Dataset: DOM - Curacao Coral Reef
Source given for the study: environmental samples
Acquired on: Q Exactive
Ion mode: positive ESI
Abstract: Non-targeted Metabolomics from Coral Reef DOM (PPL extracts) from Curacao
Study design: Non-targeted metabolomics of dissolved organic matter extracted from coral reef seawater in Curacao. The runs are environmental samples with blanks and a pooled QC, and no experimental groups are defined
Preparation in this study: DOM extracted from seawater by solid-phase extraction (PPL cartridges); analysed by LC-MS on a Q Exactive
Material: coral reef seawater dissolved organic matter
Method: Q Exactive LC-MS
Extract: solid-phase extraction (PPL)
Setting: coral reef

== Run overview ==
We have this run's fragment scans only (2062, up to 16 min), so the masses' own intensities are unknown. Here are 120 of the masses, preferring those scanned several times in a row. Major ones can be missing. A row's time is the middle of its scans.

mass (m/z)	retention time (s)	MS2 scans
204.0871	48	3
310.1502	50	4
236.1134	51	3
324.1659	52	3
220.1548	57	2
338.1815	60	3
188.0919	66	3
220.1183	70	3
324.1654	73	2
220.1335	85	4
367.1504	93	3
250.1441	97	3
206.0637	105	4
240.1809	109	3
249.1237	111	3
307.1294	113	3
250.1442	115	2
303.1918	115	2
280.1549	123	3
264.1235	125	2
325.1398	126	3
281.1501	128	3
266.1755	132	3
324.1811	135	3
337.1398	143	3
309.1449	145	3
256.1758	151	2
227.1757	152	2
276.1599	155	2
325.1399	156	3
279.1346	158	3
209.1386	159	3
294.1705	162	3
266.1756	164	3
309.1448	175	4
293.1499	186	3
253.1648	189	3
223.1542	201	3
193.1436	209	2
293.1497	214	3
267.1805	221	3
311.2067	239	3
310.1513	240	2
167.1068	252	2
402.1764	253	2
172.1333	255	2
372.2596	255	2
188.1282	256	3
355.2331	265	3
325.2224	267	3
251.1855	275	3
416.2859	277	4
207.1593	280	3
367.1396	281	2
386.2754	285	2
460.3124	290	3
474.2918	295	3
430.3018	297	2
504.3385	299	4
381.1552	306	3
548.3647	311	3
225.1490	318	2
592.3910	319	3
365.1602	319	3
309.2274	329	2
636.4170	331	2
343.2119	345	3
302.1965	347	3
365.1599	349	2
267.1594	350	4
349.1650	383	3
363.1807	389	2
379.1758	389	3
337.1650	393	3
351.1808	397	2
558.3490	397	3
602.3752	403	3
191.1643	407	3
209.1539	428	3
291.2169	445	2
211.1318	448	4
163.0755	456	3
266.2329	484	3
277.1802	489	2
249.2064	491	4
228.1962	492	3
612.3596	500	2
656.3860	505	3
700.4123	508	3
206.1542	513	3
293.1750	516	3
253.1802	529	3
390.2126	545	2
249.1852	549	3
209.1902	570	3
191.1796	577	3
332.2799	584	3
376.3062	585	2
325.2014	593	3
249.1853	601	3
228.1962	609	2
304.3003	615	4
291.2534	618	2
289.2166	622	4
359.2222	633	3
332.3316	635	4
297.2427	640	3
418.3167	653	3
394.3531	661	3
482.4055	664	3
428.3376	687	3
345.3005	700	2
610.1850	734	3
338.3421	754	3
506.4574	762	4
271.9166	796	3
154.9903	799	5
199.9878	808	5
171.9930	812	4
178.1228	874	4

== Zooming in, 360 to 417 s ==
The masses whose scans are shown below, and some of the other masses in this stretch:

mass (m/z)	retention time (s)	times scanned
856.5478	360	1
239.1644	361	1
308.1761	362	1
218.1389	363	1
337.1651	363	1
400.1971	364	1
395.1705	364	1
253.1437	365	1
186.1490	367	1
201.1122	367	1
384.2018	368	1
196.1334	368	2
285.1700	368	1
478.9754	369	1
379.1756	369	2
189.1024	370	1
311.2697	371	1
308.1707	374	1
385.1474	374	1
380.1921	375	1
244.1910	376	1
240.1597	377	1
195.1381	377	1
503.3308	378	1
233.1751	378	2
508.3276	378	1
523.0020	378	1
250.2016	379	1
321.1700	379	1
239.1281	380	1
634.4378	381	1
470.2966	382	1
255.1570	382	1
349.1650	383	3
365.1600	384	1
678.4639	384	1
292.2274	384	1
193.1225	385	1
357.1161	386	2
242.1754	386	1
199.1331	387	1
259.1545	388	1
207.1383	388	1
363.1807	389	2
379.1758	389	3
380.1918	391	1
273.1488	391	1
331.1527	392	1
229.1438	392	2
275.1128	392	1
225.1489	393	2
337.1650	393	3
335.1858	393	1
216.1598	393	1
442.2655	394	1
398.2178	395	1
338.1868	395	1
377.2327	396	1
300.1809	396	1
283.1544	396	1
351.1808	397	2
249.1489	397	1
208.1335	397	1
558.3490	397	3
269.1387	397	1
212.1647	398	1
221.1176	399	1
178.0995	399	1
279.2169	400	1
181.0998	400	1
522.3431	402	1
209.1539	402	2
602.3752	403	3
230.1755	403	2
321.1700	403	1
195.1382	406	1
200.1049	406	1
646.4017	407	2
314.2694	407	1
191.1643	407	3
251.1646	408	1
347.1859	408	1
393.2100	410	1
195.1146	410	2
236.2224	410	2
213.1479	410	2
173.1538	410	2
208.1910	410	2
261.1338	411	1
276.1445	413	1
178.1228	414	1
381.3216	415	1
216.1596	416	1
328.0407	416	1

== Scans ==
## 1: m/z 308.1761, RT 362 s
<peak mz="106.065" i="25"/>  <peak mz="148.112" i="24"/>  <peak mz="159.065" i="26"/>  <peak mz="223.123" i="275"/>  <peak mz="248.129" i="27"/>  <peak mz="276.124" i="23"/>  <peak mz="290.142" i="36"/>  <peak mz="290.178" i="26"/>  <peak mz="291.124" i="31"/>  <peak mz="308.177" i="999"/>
C19H22N3O+; most likely C19H21N3O as [M+H]+. No structure assigned.
Assigned peaks:
  106.065 C7H8N+
  148.112 C10H14N+
  223.123 C15H15N2+ (loss of C4H7NO)
  290.142 C19H18N2O+•
  308.177 precursor

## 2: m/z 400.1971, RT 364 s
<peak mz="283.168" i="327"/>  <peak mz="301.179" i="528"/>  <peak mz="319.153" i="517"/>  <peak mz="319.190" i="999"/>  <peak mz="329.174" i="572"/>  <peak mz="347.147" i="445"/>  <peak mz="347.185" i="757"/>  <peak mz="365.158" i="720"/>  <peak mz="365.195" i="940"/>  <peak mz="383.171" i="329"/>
C19H30NO8+; most likely C19H26O8 as [M+NH4]+. No structure assigned.

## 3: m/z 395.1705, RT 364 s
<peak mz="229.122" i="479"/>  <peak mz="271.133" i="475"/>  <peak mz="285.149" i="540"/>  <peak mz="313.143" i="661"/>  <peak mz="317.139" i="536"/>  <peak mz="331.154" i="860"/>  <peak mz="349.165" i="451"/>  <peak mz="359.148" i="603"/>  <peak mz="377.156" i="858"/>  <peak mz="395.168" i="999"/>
C20H27O8+; most likely C20H26O8 as [M+H]+. No structure assigned.
Assigned peaks:
  229.122 C15H17O2+
  271.133 C17H19O3+
  285.149 C18H21O3+
  313.143 C19H21O4+
  317.139 C18H21O5+ (loss of C2H6O3)
  331.154 C19H23O5+ (loss of CH2O2 + H2O)
  349.165 C19H25O6+ (loss of CH2O2)
  359.148 C20H23O6+ (loss of 2 H2O)
  395.168 precursor

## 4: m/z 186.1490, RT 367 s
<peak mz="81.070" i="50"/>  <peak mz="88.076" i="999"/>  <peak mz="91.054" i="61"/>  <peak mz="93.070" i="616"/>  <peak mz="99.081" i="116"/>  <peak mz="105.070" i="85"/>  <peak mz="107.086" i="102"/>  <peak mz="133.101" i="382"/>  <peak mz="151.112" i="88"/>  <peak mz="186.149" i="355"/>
C10H20NO2+; most likely C10H19NO2 as [M+H]+. No structure assigned.
Ranked candidates for C10H19NO2 [M+H]+:
  1-morpholin-4-ylhexan-1-one, CCCCCC(=O)N1CCOCC1 0.25
  none of these 0.75
Assigned peaks:
  81.070 C6H9+
  88.076 C4H10NO+ (loss of C6H10O)
  91.054 C7H7+
  93.070 C7H9+
  99.081 C6H11O+ (loss of C4H9NO)
  105.070 C8H9+
  107.086 C8H11+
  133.101 C10H13+ (loss of 2 H2O + NH3)
  151.112 C10H15O+ (loss of H2O + NH3)
  186.149 precursor

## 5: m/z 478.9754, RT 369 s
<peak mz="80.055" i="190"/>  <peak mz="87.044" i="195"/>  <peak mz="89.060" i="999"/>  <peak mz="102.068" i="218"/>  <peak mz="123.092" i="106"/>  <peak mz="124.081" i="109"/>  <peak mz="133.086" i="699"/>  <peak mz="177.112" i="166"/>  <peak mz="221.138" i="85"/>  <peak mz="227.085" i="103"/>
By mass alone: 133.086 C6H13O3+, 123.092 C7H11N2+, 89.060 C4H9O2+, 87.044 C4H7O2+. Commonly read as 133.086 (polyethylene glycol unit), 89.060 (polyethylene glycol unit), though other structures fit.

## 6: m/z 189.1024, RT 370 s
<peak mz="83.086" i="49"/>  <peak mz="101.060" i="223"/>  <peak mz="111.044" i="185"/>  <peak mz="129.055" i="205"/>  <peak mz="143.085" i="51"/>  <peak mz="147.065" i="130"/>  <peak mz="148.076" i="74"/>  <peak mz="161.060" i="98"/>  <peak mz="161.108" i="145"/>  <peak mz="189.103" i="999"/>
Ion formula probably C11H13N2O+.

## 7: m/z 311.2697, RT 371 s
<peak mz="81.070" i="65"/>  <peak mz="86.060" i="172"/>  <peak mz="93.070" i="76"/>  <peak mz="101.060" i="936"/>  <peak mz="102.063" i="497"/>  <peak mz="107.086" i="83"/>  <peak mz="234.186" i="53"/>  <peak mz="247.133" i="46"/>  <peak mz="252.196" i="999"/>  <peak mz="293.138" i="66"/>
Neutral losses: C3H9N to 252.196. By mass alone: 107.086 C8H11+, 101.060 C5H9O2+, 93.070 C7H9+, 86.060 C4H8NO+, 81.070 C6H9+.

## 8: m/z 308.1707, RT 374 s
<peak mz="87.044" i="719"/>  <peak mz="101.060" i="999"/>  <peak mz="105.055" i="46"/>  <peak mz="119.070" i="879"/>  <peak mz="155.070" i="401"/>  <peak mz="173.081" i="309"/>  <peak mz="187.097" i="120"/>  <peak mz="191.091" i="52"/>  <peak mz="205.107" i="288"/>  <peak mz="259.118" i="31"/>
Tentatively COC(=O)CC(C)OC(=O)CC(C)OC(=O)CC(C)O (C13H22O7, [M+NH4]+). Likely class: Carboxylic acids and derivatives.
Ranked candidates for C13H22O7 [M+NH4]+:
  COC(=O)CC(C)OC(=O)CC(C)OC(=O)CC(C)O 0.51
  none of these 0.49
Assigned peaks:
  87.044 C4H7O2+
  101.060 C5H9O2+
  105.055 C4H9O3+
  119.070 C5H11O3+
  155.070 C8H11O3+
  173.081 C8H13O4+
  187.097 C9H15O4+
  191.091 C8H15O5+
  205.107 C9H17O5+

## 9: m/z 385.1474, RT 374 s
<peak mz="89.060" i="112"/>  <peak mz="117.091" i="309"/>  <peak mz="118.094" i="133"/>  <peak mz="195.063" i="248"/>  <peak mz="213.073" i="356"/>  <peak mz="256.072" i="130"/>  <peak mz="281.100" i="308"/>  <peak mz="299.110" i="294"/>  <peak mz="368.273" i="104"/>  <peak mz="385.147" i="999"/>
[M+Na]+ of C16H26O9; a weak lead is CC(O)CC(=O)OC(C)CC(=O)OC(C)CC(=O)OC(C)CC(=O)O or something close to it. Likely class: Carboxylic acids and derivatives.
Ranked candidates for C16H26O9 [M+Na]+:
  CC(O)CC(=O)OC(C)CC(=O)OC(C)CC(=O)OC(C)CC(=O)O 0.40
  none of these 0.60
Assigned peaks:
  89.060 C4H9O2+
  117.091 C6H13O2+
  195.063 C8H12NaO4+
  213.073 C8H14NaO5+
  281.100 C12H18NaO6+
  299.110 C12H20NaO7+ (loss of C4H6O2)
  385.147 precursor

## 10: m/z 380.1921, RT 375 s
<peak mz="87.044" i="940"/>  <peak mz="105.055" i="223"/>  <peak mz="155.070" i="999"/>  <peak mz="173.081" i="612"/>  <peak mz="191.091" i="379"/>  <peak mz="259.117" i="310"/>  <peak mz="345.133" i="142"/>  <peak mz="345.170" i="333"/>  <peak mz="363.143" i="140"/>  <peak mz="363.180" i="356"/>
Elutes with scan 9, and together they fit one molecule, C16H26O9, as [M+Na]+ there and [M+NH4]+ here. Tentatively CC(O)CC(=O)OC(C)CC(=O)OC(C)CC(=O)OC(C)CC(=O)O (C16H26O9, [M+NH4]+). Likely class: Carboxylic acids and derivatives.
Ranked candidates for C16H26O9 [M+NH4]+:
  CC(O)CC(=O)OC(C)CC(=O)OC(C)CC(=O)OC(C)CC(=O)O 0.68
  none of these 0.32
Assigned peaks:
  87.044 C4H7O2+
  105.055 C4H9O3+
  155.070 C8H11O3+
  173.081 C8H13O4+
  191.091 C8H15O5+
  259.117 C12H19O6+

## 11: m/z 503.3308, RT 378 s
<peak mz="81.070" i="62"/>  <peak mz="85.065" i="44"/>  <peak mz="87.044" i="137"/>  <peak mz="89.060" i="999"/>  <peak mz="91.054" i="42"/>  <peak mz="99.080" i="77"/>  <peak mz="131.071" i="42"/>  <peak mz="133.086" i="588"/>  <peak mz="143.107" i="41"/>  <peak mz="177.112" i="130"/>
By mass alone: 133.086 C6H13O3+, 99.080 C6H11O+, 89.060 C4H9O2+, 87.044 C4H7O2+, 81.070 C6H9+. Commonly read as 133.086 (polyethylene glycol unit), 89.060 (polyethylene glycol unit), though other structures fit.

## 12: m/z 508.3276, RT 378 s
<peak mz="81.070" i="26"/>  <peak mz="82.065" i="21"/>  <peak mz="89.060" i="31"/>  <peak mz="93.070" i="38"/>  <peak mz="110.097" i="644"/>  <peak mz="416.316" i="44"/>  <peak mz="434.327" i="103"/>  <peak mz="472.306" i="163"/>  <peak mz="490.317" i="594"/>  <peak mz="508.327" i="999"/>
The ion is C28H46NO7+.
Assigned peaks:
  93.070 C7H9+
  110.097 C7H12N+
  416.316 C26H42NO3+ (loss of C2H4O4)
  434.327 C26H44NO4+ (loss of C2H2O3)
  472.306 C28H42NO5+ (loss of 2 H2O)
  490.317 C28H44NO6+ (loss of H2O)
  508.327 precursor

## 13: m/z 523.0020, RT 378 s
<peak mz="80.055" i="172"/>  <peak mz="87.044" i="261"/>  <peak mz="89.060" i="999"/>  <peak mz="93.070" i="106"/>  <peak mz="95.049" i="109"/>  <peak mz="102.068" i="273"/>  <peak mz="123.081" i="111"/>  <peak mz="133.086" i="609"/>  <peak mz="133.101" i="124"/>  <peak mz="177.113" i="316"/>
By mass alone: 133.101 C10H13+, 133.086 C6H13O3+, 123.081 C8H11O+, 95.049 C6H7O+, 93.070 C7H9+, 89.060 C4H9O2+, 87.044 C4H7O2+. Commonly read as 133.086 (polyethylene glycol unit), 89.060 (polyethylene glycol unit), though other structures fit.

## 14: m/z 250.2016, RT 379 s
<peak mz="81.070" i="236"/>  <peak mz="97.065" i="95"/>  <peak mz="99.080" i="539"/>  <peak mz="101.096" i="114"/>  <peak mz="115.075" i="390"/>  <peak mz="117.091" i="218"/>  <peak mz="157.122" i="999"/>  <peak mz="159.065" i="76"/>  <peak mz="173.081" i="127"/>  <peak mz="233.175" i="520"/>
C12H28NO4+; most likely C12H24O4 as [M+NH4]+. No structure assigned.
Assigned peaks:
  81.070 C6H9+
  97.065 C6H9O+
  99.080 C6H11O+
  101.096 C6H13O+
  115.075 C6H11O2+
  117.091 C6H13O2+
  157.122 C9H17O2+
  233.175 C12H25O4+ (loss of NH3)

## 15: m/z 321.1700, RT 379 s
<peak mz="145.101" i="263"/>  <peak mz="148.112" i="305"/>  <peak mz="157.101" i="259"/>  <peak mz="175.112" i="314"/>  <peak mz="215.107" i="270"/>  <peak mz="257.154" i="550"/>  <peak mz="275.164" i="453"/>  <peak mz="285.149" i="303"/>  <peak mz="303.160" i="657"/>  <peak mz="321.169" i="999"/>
C18H25O5+; most likely C18H24O5 as [M+H]+. No structure assigned.
Assigned peaks:
  145.101 C11H13+
  157.101 C12H13+
  175.112 C12H15O+
  215.107 C14H15O2+
  257.154 C17H21O2+ (loss of CH2O2 + H2O)
  275.164 C17H23O3+ (loss of CH2O2)
  285.149 C18H21O3+ (loss of 2 H2O)
  303.160 C18H23O4+ (loss of H2O)
  321.169 precursor

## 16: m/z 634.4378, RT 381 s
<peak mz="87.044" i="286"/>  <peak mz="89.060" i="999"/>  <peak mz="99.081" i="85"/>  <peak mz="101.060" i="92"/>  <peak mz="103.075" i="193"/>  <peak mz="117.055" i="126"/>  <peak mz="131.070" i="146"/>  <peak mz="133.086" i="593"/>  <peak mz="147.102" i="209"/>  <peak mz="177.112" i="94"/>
C29H64NO13+; most likely C29H60O13 as [M+NH4]+. No structure assigned. Likely class: Organooxygen compounds.
Assigned peaks:
  87.044 C4H7O2+
  89.060 C4H9O2+
  99.081 C6H11O+
  101.060 C5H9O2+
  103.075 C5H11O2+
  117.055 C5H9O3+
  131.070 C6H11O3+
  133.086 C6H13O3+
  147.102 C7H15O3+
  177.112 C8H17O4+

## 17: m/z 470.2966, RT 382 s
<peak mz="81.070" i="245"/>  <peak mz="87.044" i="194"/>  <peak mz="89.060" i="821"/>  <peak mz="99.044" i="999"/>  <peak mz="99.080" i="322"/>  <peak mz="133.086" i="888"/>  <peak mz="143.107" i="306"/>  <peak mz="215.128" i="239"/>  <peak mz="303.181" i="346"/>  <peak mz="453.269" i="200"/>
C21H44NO10+; most likely C21H40O10 as [M+NH4]+. No structure assigned.
Assigned peaks:
  81.070 C6H9+
  87.044 C4H7O2+
  89.060 C4H9O2+
  99.044 C5H7O2+
  99.080 C6H11O+
  133.086 C6H13O3+
  143.107 C8H15O2+
  215.128 C11H19O4+
  453.269 C21H41O10+ (loss of NH3)

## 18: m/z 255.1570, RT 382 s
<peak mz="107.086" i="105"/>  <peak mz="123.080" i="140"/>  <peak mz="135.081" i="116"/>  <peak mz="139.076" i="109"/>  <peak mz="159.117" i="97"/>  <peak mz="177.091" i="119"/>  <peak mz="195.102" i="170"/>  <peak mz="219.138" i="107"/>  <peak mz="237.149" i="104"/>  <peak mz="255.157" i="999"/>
Elutes with scan 14, and the two masses fit one molecule, C12H24O4, as [M+NH4]+ there and [M+Na]+ here. The ion is then C12H24NaO4+.
Assigned peaks:
  107.086 C8H11+
  123.080 C8H11O+
  135.081 C9H11O+
  139.076 C8H11O2+
  159.117 C12H15+
  255.157 precursor

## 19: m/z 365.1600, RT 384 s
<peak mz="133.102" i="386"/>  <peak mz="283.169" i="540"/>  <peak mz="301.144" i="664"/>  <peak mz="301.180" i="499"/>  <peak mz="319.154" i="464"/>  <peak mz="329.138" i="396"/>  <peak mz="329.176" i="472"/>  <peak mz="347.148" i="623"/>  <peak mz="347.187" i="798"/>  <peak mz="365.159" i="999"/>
C19H25O7+; most likely C19H24O7 as [M+H]+. No structure assigned.
Assigned peaks:
  133.102 C10H13+
  301.144 C18H21O4+ (loss of CH2O2 + H2O)
  319.154 C18H23O5+ (loss of CH2O2)
  329.138 C19H21O5+ (loss of 2 H2O)
  347.148 C19H23O6+ (loss of H2O)
  365.159 precursor

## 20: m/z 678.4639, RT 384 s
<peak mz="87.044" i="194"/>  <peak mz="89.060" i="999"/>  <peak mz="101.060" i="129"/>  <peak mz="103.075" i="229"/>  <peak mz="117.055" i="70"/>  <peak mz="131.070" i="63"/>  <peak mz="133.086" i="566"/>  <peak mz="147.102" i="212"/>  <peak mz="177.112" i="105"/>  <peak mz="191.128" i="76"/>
C31H68NO14+; most likely C31H64O14 as [M+NH4]+. No structure assigned. Likely class: Organooxygen compounds.
Assigned peaks:
  87.044 C4H7O2+
  89.060 C4H9O2+
  101.060 C5H9O2+
  103.075 C5H11O2+
  117.055 C5H9O3+
  131.070 C6H11O3+
  133.086 C6H13O3+
  147.102 C7H15O3+
  177.112 C8H17O4+
  191.128 C9H19O4+

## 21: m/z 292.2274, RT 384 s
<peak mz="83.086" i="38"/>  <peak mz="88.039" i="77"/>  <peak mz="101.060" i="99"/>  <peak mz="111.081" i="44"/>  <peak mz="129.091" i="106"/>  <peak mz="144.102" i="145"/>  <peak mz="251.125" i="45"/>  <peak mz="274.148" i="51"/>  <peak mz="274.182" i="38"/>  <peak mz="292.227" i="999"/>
The ion is C18H30NO2+.
Assigned peaks:
  83.086 C6H11+
  88.039 C3H6NO2+
  101.060 C5H9O2+
  111.081 C7H11O+
  129.091 C7H13O2+
  144.102 C7H14NO2+
  292.227 precursor

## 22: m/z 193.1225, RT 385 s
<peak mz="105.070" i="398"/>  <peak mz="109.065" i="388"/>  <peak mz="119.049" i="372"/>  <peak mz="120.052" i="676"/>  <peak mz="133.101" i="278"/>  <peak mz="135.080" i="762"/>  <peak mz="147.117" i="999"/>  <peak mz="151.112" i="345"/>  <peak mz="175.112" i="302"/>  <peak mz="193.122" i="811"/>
The ion is C12H17O2+. May be an in-source fragment.
Assigned peaks:
  105.070 C8H9+ (loss of C4H8O2)
  109.065 C7H9O+ (loss of C5H8O)
  119.049 C8H7O+ (loss of C4H10O)
  133.101 C10H13+ (loss of C2H4O2)
  135.080 C9H11O+ (loss of C3H6O)
  147.117 C11H15+ (loss of CH2O2)
  151.112 C10H15O+ (loss of C2H2O)
  175.112 C12H15O+ (loss of H2O)
  193.122 precursor

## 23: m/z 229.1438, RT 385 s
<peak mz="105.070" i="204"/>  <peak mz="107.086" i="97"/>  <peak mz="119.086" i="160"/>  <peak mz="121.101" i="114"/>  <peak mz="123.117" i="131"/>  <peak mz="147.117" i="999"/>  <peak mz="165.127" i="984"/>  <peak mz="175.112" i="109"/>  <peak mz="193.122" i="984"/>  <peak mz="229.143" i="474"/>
Tentatively the lipid FA 12:2;O2 (C12H20O4, [M+H]+).
Assigned peaks:
  105.070 C8H9+
  107.086 C8H11+
  119.086 C9H11+
  121.101 C9H13+
  123.117 C9H15+
  147.117 C11H15+
  165.127 C11H17O+ (loss of CH2O2 + H2O)
  175.112 C12H15O+ (loss of 3 H2O)
  193.122 C12H17O2+ (loss of 2 H2O)
  229.143 precursor

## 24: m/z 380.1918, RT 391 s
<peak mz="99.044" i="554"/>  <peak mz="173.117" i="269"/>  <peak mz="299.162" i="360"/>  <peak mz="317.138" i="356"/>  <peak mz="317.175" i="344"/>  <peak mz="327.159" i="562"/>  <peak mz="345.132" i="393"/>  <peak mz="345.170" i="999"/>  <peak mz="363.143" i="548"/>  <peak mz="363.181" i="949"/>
By mass alone: 173.117 C9H17O3+, 99.044 C5H7O2+.

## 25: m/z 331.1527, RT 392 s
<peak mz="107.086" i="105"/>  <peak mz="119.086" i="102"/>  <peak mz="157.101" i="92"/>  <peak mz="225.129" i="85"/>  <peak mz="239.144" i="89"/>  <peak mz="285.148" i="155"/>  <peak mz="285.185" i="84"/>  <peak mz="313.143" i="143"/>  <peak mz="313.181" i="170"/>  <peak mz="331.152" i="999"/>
The ion is C19H23O5+.
Assigned peaks:
  107.086 C8H11+
  119.086 C9H11+
  157.101 C12H13+
  239.144 C17H19O+ (loss of C2H4O4)
  285.148 C18H21O3+ (loss of CH2O2)
  313.143 C19H21O4+ (loss of H2O)
  331.152 precursor

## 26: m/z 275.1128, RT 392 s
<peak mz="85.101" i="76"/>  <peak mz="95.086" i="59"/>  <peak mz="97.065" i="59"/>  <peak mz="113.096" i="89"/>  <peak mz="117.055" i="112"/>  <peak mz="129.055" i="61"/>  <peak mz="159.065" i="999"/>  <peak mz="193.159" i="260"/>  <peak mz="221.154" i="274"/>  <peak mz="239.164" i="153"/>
Ion formula probably C12H19O7+. A better scan would help confirm this.
Assigned peaks:
  85.101 C6H13+
  95.086 C7H11+
  97.065 C6H9O+
  113.096 C7H13O+
  117.055 C5H9O3+
  129.055 C6H9O3+
  159.065 C7H11O4+

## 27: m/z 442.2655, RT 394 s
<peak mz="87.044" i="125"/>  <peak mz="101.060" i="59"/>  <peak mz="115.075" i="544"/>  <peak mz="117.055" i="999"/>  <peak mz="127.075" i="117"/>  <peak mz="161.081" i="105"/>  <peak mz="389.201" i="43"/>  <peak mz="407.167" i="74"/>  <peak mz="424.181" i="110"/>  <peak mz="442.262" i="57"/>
C19H40NO10+; most likely C19H36O10 as [M+NH4]+. No structure assigned. Likely class: Carboxylic acids and derivatives.
Assigned peaks:
  87.044 C4H7O2+
  101.060 C5H9O2+
  115.075 C6H11O2+
  117.055 C5H9O3+
  127.075 C7H11O2+
  161.081 C7H13O4+
  442.262 precursor

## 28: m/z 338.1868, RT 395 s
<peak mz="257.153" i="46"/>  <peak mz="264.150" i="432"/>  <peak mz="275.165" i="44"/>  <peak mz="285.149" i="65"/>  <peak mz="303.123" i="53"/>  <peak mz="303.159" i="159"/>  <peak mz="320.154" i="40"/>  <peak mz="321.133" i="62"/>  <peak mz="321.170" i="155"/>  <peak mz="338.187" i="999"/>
Not annotated.

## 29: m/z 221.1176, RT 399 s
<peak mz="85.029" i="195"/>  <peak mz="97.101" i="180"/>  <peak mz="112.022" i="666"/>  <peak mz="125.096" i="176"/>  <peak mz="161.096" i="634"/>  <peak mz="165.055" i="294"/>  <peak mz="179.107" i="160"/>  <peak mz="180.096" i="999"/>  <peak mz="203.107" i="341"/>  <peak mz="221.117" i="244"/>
The ion is C13H17O3+.
Ranked candidates for C13H16O3 [M+H]+:
  CC(=O)C=CC12OC1(C)C=CC(=O)C2(C)C 0.10
  none of these 0.90
Assigned peaks:
  85.029 C4H5O2+
  97.101 C7H13+
  125.096 C8H13O+ (loss of C5H4O2)
  161.096 C11H13O+ (loss of C2H4O2)
  165.055 C9H9O3+ (loss of C4H8)
  179.107 C11H15O2+ (loss of C2H2O)
  203.107 C13H15O2+ (loss of H2O)
  221.117 precursor

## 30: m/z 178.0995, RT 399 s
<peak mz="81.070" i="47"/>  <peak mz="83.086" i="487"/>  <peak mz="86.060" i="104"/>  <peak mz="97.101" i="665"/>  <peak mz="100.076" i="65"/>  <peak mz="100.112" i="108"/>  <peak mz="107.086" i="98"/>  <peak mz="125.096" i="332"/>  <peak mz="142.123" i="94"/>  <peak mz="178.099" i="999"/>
Tentatively 8-chlorooctanamide, NC(=O)CCCCCCCCl (C8H16ClNO, [M+H]+). Likely class: Fatty Acyls.
Ranked candidates for C8H16ClNO [M+H]+:
  8-chlorooctanamide, NC(=O)CCCCCCCCl 0.64
  none of these 0.36
Assigned peaks:
  81.070 C6H9+
  83.086 C6H11+ (loss of C2H6ClNO)
  86.060 C4H8NO+ (loss of C4H9Cl)
  97.101 C7H13+ (loss of CH4ClNO)
  100.076 C5H10NO+ (loss of C3H7Cl)
  100.112 C6H14N+ (loss of C2H3ClO)
  142.123 C8H16NO+ (loss of HCl)
  178.099 precursor

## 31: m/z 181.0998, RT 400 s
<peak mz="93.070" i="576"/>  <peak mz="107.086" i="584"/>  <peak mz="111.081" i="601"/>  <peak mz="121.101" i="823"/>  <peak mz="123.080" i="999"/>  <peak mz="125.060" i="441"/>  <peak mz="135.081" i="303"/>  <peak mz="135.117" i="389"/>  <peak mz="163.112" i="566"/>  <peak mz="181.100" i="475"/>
By mass alone: 107.086 C8H11+, 93.070 C7H9+.

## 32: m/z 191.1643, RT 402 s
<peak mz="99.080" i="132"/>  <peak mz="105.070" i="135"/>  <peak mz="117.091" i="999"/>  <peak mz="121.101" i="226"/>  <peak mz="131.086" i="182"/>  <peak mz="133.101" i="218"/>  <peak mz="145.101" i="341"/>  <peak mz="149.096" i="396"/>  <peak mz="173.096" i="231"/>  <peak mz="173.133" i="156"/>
C10H23O3+; most likely C10H22O3 as [M+H]+. No structure assigned.

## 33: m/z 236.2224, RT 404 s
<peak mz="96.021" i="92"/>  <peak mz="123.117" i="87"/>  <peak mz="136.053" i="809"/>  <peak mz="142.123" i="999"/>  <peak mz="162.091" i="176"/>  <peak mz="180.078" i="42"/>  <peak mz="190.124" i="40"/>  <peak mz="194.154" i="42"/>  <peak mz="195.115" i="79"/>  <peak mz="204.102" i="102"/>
No annotation.

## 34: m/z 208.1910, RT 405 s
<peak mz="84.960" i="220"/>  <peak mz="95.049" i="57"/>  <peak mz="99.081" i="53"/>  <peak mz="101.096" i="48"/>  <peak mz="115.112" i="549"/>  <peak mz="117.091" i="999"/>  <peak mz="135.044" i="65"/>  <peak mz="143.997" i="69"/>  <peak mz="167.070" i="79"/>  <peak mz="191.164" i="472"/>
Appears at about the same time as scan 32, and together they fit one molecule, C10H22O3, as [M+H]+ there and [M+NH4]+ here. So this ion is probably C10H26NO3+.

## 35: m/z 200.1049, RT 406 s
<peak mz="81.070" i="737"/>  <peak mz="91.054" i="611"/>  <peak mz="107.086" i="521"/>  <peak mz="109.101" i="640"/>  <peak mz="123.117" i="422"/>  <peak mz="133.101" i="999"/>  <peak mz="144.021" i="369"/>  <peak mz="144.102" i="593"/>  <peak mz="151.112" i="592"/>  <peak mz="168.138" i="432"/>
C11H15NNaO+; most likely C11H15NO as [M+Na]+. No structure assigned. This ion alone may not settle the call.
Assigned peaks:
  81.070 C6H9+
  91.054 C7H7+
  107.086 C8H11+ (loss of C3H4NNaO)
  109.101 C8H13+ (loss of C3H2NNaO)
  123.117 C9H15+ (loss of C2NNaO)
  133.101 C10H13+ (loss of CH2NNaO)
  151.112 C10H15O+ (loss of CNNa)

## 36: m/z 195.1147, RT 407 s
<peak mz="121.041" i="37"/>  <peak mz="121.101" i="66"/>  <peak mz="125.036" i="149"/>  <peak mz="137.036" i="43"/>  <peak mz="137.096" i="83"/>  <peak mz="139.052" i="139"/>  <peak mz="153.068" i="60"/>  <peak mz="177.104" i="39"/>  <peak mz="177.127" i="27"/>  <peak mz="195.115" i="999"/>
[M+H]+ of C8H19O3P; a weak lead is Octylphosphonic acid, CCCCCCCCP(=O)(O)O or something close to it. Likely class: Organic phosphonic acids and derivatives.
Ranked candidates for C8H19O3P [M+H]+:
  Octylphosphonic acid, CCCCCCCCP(=O)(O)O 0.42
  none of these 0.58
Assigned peaks:
  125.036 C3H10O3P+ (loss of C5H10)
  137.036 C4H10O3P+ (loss of C4H10)
  139.052 C4H12O3P+ (loss of C4H8)
  153.068 C5H14O3P+ (loss of C3H6)
  195.115 precursor

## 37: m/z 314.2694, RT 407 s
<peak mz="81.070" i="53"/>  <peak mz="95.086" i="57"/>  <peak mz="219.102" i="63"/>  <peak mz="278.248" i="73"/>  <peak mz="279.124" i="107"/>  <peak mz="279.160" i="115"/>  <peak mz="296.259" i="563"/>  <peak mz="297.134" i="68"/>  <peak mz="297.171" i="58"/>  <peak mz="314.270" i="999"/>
C18H36NO3+; most likely C18H35NO3 as [M+H]+. No structure assigned.
Assigned peaks:
  81.070 C6H9+
  95.086 C7H11+
  278.248 C18H32NO+ (loss of 2 H2O)
  296.259 C18H34NO2+ (loss of H2O)
  314.270 precursor

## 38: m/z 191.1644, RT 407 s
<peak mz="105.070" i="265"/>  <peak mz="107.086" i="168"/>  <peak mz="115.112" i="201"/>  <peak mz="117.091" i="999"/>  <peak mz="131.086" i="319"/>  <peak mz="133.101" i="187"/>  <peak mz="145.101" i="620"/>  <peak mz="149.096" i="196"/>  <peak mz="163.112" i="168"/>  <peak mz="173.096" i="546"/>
C10H23O3+; most likely C10H22O3 as [M+H]+. No structure assigned.

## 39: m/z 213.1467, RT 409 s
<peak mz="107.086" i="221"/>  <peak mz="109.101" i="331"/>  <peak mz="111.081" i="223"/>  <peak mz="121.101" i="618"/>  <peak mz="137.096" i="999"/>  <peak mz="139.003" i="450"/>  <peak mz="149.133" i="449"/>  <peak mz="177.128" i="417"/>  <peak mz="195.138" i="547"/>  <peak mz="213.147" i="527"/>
By mass alone: 149.133 C11H17+, 137.096 C9H13O+, 121.101 C9H13+, 111.081 C7H11O+, 109.101 C8H13+, 107.086 C8H11+.

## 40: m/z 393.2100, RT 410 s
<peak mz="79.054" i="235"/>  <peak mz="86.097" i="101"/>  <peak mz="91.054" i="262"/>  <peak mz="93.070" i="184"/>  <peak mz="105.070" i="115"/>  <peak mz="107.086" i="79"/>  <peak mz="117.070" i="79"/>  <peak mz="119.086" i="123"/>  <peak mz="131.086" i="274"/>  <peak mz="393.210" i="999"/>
By mass alone: 131.086 C10H11+, 119.086 C9H11+, 117.070 C9H9+, 107.086 C8H11+, 105.070 C8H9+, 93.070 C7H9+, 91.054 C7H7+, 86.097 C5H12N+, 79.054 C6H7+. Commonly read as 91.054 (benzyl or tropylium), 86.097 (leucine or isoleucine immonium), though other structures fit.

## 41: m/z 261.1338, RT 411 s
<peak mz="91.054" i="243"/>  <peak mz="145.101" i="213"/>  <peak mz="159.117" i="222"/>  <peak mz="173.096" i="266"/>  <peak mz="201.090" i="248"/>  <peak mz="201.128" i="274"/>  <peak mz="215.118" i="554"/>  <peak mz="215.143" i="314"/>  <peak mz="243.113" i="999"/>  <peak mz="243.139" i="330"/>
Unknown.

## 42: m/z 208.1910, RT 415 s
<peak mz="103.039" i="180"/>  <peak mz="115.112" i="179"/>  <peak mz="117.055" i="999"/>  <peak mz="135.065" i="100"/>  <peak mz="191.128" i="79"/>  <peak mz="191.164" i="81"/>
This mass peaks at the same time as that of scan 32, and the two masses fit one molecule, C10H22O3, as [M+H]+ there and [M+NH4]+ here. So this ion is probably C10H26NO3+.

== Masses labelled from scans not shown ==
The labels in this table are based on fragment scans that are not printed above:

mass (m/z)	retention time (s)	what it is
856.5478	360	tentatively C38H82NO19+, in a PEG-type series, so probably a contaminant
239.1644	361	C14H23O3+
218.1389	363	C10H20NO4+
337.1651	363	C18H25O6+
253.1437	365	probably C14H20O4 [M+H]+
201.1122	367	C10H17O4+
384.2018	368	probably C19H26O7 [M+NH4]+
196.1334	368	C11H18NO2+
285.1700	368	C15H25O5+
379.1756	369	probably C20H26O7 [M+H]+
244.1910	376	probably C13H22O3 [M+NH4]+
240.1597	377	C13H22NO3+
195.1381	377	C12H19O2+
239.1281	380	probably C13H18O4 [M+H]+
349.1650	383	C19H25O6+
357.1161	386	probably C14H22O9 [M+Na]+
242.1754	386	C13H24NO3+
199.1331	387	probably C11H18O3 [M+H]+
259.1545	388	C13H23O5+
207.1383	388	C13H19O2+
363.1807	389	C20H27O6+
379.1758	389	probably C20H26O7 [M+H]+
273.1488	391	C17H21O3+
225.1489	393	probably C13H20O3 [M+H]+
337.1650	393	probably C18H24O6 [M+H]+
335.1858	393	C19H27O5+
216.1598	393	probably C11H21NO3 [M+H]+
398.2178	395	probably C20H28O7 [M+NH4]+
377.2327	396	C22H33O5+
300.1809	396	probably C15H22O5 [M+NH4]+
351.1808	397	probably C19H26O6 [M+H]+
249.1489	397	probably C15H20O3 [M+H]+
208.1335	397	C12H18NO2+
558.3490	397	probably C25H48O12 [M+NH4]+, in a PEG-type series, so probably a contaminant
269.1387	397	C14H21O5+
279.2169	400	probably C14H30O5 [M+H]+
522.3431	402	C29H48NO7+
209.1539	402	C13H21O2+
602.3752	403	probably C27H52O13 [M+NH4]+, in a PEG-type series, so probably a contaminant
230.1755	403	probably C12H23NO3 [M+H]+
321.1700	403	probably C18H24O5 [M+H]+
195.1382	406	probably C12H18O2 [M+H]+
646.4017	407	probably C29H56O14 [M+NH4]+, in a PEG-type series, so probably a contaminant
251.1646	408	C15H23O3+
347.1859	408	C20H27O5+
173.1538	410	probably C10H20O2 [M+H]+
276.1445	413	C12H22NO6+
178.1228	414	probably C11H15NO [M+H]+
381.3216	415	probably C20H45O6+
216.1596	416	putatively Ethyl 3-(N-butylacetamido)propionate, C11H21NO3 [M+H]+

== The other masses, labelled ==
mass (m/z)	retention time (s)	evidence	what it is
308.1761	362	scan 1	probably C19H21N3O [M+H]+
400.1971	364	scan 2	probably C19H26O8 [M+NH4]+
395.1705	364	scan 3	probably C20H26O8 [M+H]+
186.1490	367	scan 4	probably C10H19NO2 [M+H]+
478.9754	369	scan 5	unknown
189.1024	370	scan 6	tentatively C11H13N2O+
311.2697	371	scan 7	unknown
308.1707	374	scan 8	tentatively COC(=O)CC(C)OC(=O)CC(C)OC(=O)CC(C)O, C13H22O7 [M+NH4]+
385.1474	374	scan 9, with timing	probably [M+Na]+ of the molecule that gives 380.1921 (C16H26O9)
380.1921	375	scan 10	tentatively CC(O)CC(=O)OC(C)CC(=O)OC(C)CC(=O)OC(C)CC(=O)O, C16H26O9 [M+NH4]+
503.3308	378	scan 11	unknown
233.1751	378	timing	probably [M+H]+ of the molecule that gives 250.2016 (C12H24O4)
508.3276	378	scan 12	C28H46NO7+
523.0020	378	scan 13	unknown
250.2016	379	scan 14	probably C12H24O4 [M+NH4]+
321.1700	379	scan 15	probably C18H24O5 [M+H]+
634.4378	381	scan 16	probably C29H60O13 [M+NH4]+
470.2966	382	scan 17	probably C21H40O10 [M+NH4]+, in a PEG-type series, so probably a contaminant
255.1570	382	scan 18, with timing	probably [M+Na]+ of the molecule that gives 250.2016 (C12H24O4)
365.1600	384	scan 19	probably C19H24O7 [M+H]+
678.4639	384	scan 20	probably C31H64O14 [M+NH4]+
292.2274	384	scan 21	C18H30NO2+
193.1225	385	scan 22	C12H17O2+
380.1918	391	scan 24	unknown
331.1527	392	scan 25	C19H23O5+
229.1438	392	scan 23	tentatively FA 12:2;O2, C12H20O4 [M+H]+
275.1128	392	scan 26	tentatively C12H19O7+
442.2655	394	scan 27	probably C19H36O10 [M+NH4]+
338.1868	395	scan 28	unknown
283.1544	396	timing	probably [M+H]+ of the molecule that gives 300.1809 (C15H22O5)
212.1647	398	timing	probably [M+H-H2O]+ of the molecule that gives 230.1755 (C12H23NO3)
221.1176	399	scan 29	C13H17O3+
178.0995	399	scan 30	tentatively 8-chlorooctanamide, C8H16ClNO [M+H]+
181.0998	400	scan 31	unknown
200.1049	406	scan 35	probably C11H15NO [M+Na]+
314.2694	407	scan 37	probably C18H35NO3 [M+H]+
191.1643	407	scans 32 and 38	probably C10H22O3 [M+H]+
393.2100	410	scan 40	unknown
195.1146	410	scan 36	tentatively Octylphosphonic acid or an isomer, C8H19O3P [M+H]+, usually a lab contaminant
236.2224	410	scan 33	unknown
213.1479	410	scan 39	unknown
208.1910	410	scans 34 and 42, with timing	probably [M+NH4]+ of the molecule that gives 191.1643 (C10H22O3)
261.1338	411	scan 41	unknown
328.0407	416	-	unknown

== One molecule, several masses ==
- At 375 s, 2 masses probably come from one molecule, tentatively CC(O)CC(=O)OC(C)CC(=O)OC(C)CC(=O)OC(C)CC(=O)O (C16H26O9): 380.1921 [M+NH4]+ and 385.1474 [M+Na]+.
- At 379 s, 3 masses probably come from one molecule, C12H24O4: 250.2016 [M+NH4]+, 233.1751 [M+H]+ and 255.1570 [M+Na]+.
- At 396 s, 2 masses probably come from one molecule, C15H22O5: 300.1809 [M+NH4]+ and 283.1544 [M+H]+.
- At 403 s, 2 masses probably come from one molecule, C12H23NO3: 230.1755 [M+H]+ and 212.1647 [M+H-H2O]+.
- At 407 s, 2 masses probably come from one molecule, C10H22O3: 191.1643 [M+H]+ and 208.1910 [M+NH4]+.